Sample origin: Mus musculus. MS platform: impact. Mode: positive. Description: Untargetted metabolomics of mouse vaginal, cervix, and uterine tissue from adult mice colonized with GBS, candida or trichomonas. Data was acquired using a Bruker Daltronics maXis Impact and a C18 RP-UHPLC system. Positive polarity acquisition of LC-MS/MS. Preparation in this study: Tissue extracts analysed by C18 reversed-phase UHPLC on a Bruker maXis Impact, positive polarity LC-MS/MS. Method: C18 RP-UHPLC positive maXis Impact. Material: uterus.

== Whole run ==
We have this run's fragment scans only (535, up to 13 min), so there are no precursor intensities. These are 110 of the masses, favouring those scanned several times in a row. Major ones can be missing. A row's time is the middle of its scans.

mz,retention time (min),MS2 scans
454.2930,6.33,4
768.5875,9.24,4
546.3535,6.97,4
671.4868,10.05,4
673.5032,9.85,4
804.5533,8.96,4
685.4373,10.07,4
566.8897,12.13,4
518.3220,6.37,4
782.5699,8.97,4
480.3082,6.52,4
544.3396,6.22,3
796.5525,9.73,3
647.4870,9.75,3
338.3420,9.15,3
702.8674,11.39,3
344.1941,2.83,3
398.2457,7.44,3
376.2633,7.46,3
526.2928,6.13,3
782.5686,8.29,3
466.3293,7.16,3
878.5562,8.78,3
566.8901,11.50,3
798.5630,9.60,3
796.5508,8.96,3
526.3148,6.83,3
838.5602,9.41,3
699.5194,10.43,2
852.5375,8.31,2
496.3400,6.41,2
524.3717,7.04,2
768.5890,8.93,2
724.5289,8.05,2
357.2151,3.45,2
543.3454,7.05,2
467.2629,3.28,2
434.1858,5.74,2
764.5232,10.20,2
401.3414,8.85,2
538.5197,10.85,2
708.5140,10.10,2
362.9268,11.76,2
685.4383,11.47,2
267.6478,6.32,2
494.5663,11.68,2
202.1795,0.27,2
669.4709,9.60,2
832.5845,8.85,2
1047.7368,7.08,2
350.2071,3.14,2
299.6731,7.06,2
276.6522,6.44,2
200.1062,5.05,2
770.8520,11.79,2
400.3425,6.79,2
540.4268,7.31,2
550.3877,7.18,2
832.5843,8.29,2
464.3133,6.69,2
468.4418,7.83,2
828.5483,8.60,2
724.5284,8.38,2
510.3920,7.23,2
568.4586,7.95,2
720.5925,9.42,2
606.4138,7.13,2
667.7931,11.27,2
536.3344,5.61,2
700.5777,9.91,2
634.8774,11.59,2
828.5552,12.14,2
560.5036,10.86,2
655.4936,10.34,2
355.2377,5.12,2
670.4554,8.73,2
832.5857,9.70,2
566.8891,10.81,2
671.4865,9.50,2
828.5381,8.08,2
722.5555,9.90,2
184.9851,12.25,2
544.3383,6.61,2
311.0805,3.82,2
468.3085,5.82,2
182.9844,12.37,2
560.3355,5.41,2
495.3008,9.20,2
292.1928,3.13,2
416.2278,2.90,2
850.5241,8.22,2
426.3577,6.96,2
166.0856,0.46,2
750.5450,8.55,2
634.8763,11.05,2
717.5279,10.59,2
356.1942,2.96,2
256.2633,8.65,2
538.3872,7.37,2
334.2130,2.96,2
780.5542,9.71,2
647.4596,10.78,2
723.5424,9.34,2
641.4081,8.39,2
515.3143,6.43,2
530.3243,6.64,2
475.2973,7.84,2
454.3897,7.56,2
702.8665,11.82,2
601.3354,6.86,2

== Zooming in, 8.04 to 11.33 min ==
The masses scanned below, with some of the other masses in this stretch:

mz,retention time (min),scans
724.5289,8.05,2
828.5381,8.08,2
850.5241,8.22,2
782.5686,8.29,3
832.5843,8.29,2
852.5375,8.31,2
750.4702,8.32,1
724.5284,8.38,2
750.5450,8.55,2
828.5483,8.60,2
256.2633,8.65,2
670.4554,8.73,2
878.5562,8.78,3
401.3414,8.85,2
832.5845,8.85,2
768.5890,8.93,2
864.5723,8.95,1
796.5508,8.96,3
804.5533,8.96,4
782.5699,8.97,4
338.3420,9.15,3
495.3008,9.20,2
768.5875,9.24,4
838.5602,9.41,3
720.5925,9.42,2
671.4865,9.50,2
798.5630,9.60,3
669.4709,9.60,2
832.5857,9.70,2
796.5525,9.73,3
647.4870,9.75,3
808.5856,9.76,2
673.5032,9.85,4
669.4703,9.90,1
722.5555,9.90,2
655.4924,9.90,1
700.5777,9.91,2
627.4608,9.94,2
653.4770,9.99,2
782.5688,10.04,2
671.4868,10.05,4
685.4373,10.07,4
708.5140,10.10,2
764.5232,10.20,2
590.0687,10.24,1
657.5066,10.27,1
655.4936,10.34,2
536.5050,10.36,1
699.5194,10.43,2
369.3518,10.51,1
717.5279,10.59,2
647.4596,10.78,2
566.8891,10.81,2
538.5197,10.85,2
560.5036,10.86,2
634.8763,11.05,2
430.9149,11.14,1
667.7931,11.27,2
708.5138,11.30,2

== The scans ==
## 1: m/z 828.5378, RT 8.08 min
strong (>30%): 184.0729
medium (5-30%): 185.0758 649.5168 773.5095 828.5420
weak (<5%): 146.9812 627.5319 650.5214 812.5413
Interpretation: Ion C44H79NO11P+, likely [M+H]+ of C44H78NO11P; structure open. A better scan would help confirm this. (p = 0.77).
Structure candidates for C44H78NO11P [M+H]+, most likely first: 0.33 CCCCCC=CCC1C(=CC2OC2CCCC(=O)OC(COC(=O)CCCCCCCCCCCCCCC)COP(=O)([O-])OCC[N+](C)(C)C)C(=O)CC1O | 0.05 CCCCCCCCCCCCCCCC(=O)OCC(COP(=O)([O-])OCC[N+](C)(C)C)OC(=O)CCCC=CCC1OC1C=C1C(=O)CC(O)C1CCCCC | 0.62 something else

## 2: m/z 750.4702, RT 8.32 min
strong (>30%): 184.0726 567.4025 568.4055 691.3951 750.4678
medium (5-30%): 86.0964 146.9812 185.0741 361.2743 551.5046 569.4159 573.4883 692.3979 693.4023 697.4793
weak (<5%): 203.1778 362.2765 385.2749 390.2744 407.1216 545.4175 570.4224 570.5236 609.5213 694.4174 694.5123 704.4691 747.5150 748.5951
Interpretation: Neutral losses: C3H9N to 691.3951. By mass alone: 86.0964 C5H12N+.

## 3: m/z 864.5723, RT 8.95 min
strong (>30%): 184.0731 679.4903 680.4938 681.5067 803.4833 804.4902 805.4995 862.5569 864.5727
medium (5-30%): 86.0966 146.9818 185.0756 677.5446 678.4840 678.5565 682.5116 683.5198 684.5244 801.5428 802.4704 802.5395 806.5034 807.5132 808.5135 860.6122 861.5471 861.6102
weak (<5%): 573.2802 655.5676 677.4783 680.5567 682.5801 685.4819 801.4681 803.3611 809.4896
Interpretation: Ion formula probably C46H84NNaO10P+. (p = 0.65).
Annotated peaks: 864.5727: C46H84NNaO10P+ precursor | 807.5132: C43H77NaO10P+ (loss of C3H7N) | 805.4995: C43H75NaO10P+ (loss of C3H9N) | 677.4783: C43H65O6+ | 146.9818: C2H5NaO4P+ | 86.0966: C5H12N+

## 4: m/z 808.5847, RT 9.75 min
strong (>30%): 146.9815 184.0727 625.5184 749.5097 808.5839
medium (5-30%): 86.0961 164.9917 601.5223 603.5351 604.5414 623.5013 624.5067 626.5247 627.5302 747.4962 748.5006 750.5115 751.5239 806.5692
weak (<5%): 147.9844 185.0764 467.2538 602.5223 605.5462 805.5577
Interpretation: Probably PC 38:5, C46H82NO8P, as [M+H]+. This ion alone may not settle the call. (p = 0.81).
Annotated peaks: 808.5839: C46H83NO8P+ precursor | 751.5239: C43H76O8P+ (loss of C3H7N) | 749.5097: C43H74O8P+ (loss of C3H9N) | 625.5184: C41H69O4+ | 86.0961: C5H12N+

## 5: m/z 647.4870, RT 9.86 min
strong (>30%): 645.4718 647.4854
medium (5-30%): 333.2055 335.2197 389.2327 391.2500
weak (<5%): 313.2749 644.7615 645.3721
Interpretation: Ion formula probably C37H68NaO7+. A better scan would help confirm this.

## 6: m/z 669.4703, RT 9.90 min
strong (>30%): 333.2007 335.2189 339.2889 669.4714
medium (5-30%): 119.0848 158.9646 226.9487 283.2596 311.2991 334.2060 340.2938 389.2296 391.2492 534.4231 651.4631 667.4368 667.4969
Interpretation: By mass alone: 119.0848 C9H11+.

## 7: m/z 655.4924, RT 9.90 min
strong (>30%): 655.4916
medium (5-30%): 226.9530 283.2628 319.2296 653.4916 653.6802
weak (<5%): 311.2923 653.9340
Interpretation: Ion formula probably C39H68NaO6+. A better scan would help confirm this.

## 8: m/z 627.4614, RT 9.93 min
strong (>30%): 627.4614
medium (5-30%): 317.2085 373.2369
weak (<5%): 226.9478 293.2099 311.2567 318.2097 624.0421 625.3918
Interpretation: Ion formula probably C37H64NaO6+.
Annotated peaks: 627.4614: C37H64NaO6+ precursor | 373.2369: C23H33O4+ | 317.2085: C18H30NaO3+ | 311.2567: C19H35O3+ | 293.2099: C18H29O3+

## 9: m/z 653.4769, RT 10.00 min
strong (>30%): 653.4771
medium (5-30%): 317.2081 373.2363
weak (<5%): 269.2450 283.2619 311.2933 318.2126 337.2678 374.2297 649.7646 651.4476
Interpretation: Ion formula probably C39H66NaO6+. This ion alone may not settle the call. (p = 0.68).
Annotated peaks: 653.4771: C39H66NaO6+ precursor | 373.2363: C23H33O4+ | 317.2081: C18H30NaO3+ | 311.2933: C20H39O2+ | 283.2619: C18H35O2+

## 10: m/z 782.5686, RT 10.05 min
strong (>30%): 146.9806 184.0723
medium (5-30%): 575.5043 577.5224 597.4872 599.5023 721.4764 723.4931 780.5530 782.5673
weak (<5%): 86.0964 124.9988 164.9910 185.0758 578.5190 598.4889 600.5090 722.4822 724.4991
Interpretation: Ion formula probably C44H81NO8P+. (p = 0.70). Likely class: Glycerophospholipids.
Annotated peaks: 782.5673: C44H81NO8P+ precursor | 723.4931: C41H72O8P+ (loss of C3H9N) | 599.5023: C39H67O4+ | 597.4872: C39H65O4+ | 575.5043: C37H67O4+ | 86.0964: C5H12N+

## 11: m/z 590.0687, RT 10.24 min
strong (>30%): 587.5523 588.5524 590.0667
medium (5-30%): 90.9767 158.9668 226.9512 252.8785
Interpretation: Reads as inorganic or metal-containing ion. A better scan would help confirm this. (p = 0.78)

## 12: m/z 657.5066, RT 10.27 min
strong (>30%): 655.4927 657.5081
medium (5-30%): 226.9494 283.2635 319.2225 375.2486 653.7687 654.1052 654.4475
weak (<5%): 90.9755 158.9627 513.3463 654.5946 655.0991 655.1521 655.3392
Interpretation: Ion formula C39H70NaO6+; adduct and structure open. A better scan would help confirm this.

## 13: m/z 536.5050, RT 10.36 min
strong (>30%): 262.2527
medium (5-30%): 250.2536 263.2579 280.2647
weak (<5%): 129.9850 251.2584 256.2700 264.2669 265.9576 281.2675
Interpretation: A weak lead: Cer 34:2;O2, C34H65NO3, [M+H]+. This ion alone may not settle the call. (p = 0.54).
Annotated peaks: 264.2669: C18H34N+ | 262.2527: C18H32N+

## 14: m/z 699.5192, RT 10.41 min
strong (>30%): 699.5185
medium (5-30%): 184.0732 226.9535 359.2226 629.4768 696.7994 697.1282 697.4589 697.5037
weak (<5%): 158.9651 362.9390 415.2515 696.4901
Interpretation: Reads as inorganic or metal-containing ion. A better scan would help confirm this. (p = 0.72)

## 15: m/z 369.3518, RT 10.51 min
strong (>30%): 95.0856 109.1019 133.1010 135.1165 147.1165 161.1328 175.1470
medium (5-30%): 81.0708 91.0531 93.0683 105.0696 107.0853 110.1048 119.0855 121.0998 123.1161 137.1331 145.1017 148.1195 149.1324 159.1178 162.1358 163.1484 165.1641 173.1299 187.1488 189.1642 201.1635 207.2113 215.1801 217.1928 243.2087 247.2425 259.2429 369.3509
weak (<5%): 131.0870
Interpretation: Tentatively Cholesterol, CC(C)CCCC(C)C1CCC2C3CC=C4CC(O)CCC4(C)C3CCC12C (C27H46O, [M+H-H2O]+). (p = 0.58). Likely class: Steroids and steroid derivatives.
Annotated peaks: 369.3509: C27H45+ precursor | 201.1635: C15H21+ | 189.1642: C14H21+ | 175.1470: C13H19+ | 165.1641: C12H21+ | 163.1484: C12H19+ | 161.1328: C12H17+ | 149.1324: C11H17+ | 147.1165: C11H15+ | 145.1017: C11H13+ | 135.1165: C10H15+ | 133.1010: C10H13+ | 123.1161: C9H15+ | 119.0855: C9H11+ | 107.0853: C8H11+ | 105.0696: C8H9+ | 95.0856: C7H11+ | 91.0531: C7H7+
Structure candidates for C27H46O [M+H-H2O]+, most likely first: 0.58 Cholesterol, CC(C)CCCC(C)C1CCC2C3CC=C4CC(O)CCC4(C)C3CCC12C | 0.42 something else

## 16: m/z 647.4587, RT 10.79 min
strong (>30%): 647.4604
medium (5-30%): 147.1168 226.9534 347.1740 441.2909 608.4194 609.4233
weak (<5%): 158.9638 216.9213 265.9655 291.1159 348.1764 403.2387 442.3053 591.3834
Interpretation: Ion formula C42H64O3P+; adduct and structure open. A better scan would help confirm this.

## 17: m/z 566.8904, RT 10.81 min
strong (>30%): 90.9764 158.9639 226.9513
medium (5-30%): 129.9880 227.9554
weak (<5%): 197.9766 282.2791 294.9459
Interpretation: Reads as salt cluster ion. (p = 0.80)

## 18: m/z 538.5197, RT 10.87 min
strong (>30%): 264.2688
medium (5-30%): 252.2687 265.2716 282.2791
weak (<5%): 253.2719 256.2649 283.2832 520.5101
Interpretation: [M+H]+ of Cer 18:1;O2/16:0, C34H67NO3 (rule-based lipid annotation).
Annotated peaks: 282.2791: C18H36NO+ | 264.2688: C18H34N+ | 252.2687: C17H34N+

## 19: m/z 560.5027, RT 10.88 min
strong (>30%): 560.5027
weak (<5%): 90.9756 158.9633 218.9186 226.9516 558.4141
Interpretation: Elutes with scan 18, and together they fit one molecule, C34H67NO3, as [M+H]+ there and [M+Na]+ here. The ion is then C34H67NNaO3+.

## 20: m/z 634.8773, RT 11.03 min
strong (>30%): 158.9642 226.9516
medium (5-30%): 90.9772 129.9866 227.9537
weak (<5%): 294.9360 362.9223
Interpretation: Reads as salt cluster ion. (p = 0.80)

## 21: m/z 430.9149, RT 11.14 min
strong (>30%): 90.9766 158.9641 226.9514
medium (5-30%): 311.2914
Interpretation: Reads as salt cluster ion. (p = 0.84)

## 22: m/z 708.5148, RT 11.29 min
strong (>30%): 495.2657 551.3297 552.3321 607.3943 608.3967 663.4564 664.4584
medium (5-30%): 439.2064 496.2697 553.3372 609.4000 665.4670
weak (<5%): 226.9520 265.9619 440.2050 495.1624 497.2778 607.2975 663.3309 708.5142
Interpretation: Neutral losses: C2H7N to 663.4564. Formula candidates: C51H66NO+ 0.21.

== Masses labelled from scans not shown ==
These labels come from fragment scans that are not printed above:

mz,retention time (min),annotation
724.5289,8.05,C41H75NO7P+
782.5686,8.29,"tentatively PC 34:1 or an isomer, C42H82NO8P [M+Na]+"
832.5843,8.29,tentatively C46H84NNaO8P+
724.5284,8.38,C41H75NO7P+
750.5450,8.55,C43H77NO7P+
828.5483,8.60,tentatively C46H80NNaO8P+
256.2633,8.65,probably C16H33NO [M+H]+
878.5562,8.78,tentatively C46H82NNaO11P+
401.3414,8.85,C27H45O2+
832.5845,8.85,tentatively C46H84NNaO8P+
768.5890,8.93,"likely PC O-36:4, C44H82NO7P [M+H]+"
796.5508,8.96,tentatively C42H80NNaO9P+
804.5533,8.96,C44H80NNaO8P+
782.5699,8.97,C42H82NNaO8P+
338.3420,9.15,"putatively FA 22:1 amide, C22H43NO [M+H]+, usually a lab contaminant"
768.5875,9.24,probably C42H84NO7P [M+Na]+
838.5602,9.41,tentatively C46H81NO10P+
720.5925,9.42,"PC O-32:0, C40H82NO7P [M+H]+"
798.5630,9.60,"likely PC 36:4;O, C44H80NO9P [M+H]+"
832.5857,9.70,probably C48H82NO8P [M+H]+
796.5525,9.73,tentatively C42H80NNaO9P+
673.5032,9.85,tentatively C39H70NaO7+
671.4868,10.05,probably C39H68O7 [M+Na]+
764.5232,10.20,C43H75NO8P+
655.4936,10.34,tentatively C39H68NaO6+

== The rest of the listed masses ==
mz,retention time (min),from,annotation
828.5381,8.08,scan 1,probably C44H78NO11P [M+H]+
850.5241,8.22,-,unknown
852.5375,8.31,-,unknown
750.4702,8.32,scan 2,unknown
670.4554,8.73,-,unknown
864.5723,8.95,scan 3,tentatively C46H84NNaO10P+
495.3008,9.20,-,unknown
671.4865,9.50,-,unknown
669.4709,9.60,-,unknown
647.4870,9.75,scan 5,tentatively C37H68NaO7+
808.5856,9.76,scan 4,"likely PC 38:5, C46H82NO8P [M+H]+"
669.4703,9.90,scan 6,unknown
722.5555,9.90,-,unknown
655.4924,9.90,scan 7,tentatively C39H68NaO6+
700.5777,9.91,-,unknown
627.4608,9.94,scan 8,tentatively C37H64NaO6+
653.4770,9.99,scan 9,tentatively C39H66NaO6+
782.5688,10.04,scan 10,tentatively C44H81NO8P+
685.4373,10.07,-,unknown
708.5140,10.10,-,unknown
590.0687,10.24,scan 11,probably an inorganic or metal-containing ion
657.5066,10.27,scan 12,probably C39H70NaO6+
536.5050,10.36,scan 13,"tentatively Cer 34:2;O2, C34H65NO3 [M+H]+"
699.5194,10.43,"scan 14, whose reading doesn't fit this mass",unknown
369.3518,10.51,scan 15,"tentatively Cholesterol, C27H46O [M+H-H2O]+"
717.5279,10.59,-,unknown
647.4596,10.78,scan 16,probably C42H64O3P+
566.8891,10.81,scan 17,probably a salt cluster ion
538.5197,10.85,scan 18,"Cer 18:1;O2/16:0, C34H67NO3 [M+H]+"
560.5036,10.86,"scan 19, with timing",probably [M+Na]+ of the molecule that gives 538.5197 (Cer 18:1;O2/16:0)
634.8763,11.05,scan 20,probably a salt cluster ion
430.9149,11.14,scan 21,probably a salt cluster ion
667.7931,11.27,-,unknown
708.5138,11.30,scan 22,unknown

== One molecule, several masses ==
- At 10.85 min, 2 masses probably come from one molecule, Cer 18:1;O2/16:0 (C34H67NO3): 538.5197 [M+H]+ and 560.5036 [M+Na]+.